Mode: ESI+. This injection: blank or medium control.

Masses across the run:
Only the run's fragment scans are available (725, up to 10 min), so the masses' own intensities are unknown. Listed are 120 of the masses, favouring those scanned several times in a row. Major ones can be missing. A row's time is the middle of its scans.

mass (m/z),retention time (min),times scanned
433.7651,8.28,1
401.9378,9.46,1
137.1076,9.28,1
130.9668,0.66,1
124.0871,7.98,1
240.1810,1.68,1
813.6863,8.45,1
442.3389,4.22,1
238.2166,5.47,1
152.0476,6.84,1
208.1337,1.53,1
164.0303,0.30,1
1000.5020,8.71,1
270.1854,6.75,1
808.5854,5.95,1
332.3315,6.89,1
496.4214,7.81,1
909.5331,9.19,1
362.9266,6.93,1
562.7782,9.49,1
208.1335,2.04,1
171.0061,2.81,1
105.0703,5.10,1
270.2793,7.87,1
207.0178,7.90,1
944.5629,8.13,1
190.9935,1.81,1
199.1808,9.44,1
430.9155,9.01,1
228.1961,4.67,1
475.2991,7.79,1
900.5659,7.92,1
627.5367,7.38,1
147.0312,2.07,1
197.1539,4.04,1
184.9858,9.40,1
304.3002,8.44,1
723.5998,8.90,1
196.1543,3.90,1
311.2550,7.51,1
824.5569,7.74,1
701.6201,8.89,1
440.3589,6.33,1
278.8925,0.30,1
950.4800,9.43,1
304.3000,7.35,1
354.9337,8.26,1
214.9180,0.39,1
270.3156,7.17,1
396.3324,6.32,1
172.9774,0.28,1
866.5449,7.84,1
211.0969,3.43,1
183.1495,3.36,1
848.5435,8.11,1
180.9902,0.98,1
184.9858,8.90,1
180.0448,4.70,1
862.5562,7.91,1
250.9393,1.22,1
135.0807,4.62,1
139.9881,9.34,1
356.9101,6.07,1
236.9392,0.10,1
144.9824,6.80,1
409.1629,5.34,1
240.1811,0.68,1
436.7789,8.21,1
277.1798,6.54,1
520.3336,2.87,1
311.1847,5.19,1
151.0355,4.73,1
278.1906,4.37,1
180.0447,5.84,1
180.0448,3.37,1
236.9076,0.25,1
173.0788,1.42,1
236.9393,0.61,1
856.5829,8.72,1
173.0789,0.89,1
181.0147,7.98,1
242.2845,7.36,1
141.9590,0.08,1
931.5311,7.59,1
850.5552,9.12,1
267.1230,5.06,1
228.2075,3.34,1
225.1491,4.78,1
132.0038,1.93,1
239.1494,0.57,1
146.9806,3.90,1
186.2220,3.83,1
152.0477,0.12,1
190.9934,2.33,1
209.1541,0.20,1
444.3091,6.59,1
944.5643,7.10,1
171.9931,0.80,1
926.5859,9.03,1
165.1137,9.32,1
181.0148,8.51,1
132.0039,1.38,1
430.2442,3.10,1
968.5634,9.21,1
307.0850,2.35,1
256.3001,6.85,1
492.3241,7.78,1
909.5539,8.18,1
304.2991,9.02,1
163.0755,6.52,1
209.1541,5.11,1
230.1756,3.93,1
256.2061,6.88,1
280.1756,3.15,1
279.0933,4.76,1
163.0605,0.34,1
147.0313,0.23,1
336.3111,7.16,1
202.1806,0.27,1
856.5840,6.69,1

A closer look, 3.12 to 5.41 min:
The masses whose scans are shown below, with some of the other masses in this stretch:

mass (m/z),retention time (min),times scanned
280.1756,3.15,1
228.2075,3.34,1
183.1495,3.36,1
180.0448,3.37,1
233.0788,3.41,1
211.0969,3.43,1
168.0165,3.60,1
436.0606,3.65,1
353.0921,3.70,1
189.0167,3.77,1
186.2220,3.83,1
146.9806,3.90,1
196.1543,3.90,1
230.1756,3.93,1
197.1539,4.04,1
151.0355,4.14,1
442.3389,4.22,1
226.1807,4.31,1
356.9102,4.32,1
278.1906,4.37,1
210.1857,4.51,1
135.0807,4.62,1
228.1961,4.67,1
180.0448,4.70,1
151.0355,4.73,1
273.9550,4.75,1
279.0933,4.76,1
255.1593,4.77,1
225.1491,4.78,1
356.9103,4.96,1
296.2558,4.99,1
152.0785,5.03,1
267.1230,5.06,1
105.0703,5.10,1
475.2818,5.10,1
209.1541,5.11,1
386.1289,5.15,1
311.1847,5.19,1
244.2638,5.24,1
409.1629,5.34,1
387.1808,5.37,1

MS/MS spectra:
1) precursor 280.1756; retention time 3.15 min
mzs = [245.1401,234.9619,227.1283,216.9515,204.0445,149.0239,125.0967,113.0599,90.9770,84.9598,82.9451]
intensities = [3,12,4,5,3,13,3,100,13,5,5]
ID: C12H26NO6+; most likely C12H22O6 as [M+NH4]+. No structure assigned.
Structure candidates for C12H22O6 [M+NH4]+, most likely first: C=C(C)C(=O)OCCOCCOCCOCCO, p=0.17; none of these, p=0.83

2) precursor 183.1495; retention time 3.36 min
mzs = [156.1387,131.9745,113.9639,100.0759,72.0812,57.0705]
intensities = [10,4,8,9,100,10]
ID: Peaks explained: 156.1387 C9H18NO+, 100.0759 C5H10NO+, 72.0812 C4H10N+, 57.0705 C4H9+. The ion is C10H19N2O+.

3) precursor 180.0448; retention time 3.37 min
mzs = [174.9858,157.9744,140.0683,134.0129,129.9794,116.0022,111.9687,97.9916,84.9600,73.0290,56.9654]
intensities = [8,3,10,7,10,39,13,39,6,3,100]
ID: Probably not a sample metabolite as such: calcium adduct ion, CaC6H10N3O+.

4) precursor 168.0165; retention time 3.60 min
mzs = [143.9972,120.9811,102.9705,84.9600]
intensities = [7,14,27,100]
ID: Reads as inorganic or metal-containing ion.

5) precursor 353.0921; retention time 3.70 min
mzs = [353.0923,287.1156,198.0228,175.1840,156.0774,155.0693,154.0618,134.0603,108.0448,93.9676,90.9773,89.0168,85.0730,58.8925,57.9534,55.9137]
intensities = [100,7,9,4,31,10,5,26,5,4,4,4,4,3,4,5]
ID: Assigned ions: 156.0774 C6H10N3O2+, 134.0603 C8H8NO+. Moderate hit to N4-Acetylsulfadimethoxine, COc1cc(OC)nc(NS(=O)(=O)c2ccc(NC(C)=O)cc2)n1; C14H16N4O5S as [M+H]+. The formula is firmer than the structure.

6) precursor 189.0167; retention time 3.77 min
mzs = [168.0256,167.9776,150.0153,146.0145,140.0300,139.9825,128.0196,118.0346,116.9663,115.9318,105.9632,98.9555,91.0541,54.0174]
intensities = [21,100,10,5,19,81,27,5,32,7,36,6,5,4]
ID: Reads as inorganic or metal-containing ion.

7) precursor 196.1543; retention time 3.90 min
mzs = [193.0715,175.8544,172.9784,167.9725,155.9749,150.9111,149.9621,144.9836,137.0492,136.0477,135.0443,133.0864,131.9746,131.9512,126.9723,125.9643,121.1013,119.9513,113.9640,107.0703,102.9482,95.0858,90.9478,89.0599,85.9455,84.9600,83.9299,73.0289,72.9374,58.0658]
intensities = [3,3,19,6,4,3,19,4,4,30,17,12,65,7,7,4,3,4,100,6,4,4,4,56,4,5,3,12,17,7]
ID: Assigned ions: 133.0864 C6H13O3+, 107.0703 C4H11O3+, 89.0599 C4H9O2+, 73.0289 C3H5O2+. C8H22NO4+; most likely C8H18O4 as [M+NH4]+. No structure assigned. Much of the strong signal is not assigned to this ion.

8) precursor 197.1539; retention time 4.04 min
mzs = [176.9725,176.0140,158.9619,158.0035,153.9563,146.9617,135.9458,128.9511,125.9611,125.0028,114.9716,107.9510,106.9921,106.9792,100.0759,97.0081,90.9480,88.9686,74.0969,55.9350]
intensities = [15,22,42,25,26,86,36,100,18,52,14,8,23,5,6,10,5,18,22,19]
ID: Ion formula probably C12H21O2+. The call may need more than this one scan. Much of the strong signal is not assigned to this ion.

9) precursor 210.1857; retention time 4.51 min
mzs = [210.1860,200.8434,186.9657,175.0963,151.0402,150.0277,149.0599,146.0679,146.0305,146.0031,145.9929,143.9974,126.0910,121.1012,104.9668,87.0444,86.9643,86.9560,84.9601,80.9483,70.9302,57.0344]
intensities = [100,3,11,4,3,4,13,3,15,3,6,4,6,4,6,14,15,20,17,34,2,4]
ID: The ion is C13H24NO+. This scan alone may not settle the call. Much of the strong signal is not assigned to this ion.

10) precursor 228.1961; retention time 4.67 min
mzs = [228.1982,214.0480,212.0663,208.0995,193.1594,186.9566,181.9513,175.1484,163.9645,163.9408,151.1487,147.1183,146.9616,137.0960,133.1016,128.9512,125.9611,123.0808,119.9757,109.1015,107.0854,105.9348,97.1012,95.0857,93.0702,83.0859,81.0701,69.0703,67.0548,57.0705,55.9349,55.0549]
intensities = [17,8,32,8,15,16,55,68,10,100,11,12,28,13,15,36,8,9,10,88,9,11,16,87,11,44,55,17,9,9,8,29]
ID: The ion is C13H26NO2+.

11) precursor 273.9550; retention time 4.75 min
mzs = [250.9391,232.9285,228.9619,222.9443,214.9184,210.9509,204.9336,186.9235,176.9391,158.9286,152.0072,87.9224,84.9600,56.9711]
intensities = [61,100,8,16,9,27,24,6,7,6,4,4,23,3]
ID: Reads as inorganic or metal-containing ion.

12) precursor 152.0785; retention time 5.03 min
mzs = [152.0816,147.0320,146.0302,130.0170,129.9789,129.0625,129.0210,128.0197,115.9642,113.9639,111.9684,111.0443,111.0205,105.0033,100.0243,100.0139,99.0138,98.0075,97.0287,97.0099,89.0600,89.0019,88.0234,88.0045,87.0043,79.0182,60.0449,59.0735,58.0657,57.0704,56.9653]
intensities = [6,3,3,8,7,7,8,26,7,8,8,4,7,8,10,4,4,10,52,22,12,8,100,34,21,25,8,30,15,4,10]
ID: No confident match or formula.

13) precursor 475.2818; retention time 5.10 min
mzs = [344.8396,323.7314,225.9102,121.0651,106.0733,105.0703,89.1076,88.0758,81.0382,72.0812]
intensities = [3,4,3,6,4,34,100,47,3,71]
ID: Tentative formulas, best first: C26H39N2O6+ 0.37.

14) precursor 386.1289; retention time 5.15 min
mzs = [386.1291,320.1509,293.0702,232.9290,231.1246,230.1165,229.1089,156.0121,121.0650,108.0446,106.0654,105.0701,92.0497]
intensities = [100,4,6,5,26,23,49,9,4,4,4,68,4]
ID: C18H20N5O3S+; most likely C18H19N5O3S as [M+H]+. No structure assigned.

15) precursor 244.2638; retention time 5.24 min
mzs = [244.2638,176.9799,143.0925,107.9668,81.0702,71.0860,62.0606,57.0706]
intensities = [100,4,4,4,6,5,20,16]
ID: Assigned product ions: 81.0702 C6H9+, 71.0860 C5H11+, 62.0606 C2H8NO+, 57.0706 C4H9+. C15H34NO+; most likely C15H33NO as [M+H]+. No structure assigned.
Structure candidates for C15H33NO [M+H]+, most likely first: 2-(tridecan-2-ylamino)ethanol, CCCCCCCCCCCC(C)NCCO, p=0.13; none of these, p=0.87

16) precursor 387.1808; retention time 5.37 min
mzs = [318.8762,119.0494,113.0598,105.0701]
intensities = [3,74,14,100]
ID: C22H27O6+; most likely C22H26O6 as [M+H]+. No structure assigned.

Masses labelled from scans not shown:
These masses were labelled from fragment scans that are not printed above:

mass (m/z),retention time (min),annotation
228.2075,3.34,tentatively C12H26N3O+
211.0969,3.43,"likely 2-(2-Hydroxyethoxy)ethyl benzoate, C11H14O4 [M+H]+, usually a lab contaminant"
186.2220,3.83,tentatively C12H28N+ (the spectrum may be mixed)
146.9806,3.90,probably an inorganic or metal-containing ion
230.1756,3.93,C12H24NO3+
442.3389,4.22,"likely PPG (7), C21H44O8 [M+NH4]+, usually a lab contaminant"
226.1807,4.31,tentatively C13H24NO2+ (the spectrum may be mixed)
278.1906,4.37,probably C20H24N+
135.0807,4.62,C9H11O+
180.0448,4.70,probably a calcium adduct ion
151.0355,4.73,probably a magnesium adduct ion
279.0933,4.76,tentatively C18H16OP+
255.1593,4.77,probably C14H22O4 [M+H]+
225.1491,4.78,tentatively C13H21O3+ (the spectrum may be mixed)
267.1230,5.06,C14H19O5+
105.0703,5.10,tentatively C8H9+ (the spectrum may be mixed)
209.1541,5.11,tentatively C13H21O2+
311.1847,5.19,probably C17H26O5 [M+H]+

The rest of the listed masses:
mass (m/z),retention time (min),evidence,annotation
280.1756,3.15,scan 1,probably C12H22O6 [M+NH4]+
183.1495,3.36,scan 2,C10H19N2O+
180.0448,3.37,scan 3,probably a calcium adduct ion
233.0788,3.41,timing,"probably [M+Na]+ of the molecule that gives 211.0969 (likely 2-(2-Hydroxyethoxy)ethyl benzoate), usually a lab contaminant"
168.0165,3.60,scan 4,probably an inorganic or metal-containing ion
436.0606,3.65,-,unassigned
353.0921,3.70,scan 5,"tentatively N4-Acetylsulfadimethoxine or an isomer, C14H16N4O5S [M+H]+"
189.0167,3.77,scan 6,probably an inorganic or metal-containing ion
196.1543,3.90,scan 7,probably C8H18O4 [M+NH4]+ (the spectrum may be mixed)
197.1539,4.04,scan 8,tentatively C12H21O2+ (the spectrum may be mixed)
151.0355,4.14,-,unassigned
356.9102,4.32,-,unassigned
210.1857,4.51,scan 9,probably C13H24NO+ (the spectrum may be mixed)
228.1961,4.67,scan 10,C13H26NO2+
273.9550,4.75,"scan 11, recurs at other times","probably an inorganic or metal-containing ion (perhaps background, or a peak's tail)"
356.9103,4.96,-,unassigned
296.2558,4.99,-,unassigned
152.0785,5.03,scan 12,unassigned
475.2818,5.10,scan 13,unassigned
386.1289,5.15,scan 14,probably C18H19N5O3S [M+H]+
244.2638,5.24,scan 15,probably C15H33NO [M+H]+
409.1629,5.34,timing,probably [M+Na]+ of the molecule that gives 387.1808 (C22H26O6)
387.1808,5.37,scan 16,probably C22H26O6 [M+H]+

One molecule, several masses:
- At 3.43 min, 2 masses probably come from one molecule, likely 2-(2-Hydroxyethoxy)ethyl benzoate (C11H14O4), usually a lab contaminant: 211.0969 [M+H]+ and 233.0788 [M+Na]+.
- At 5.37 min, 2 masses probably come from one molecule, C22H26O6: 387.1808 [M+H]+ and 409.1629 [M+Na]+.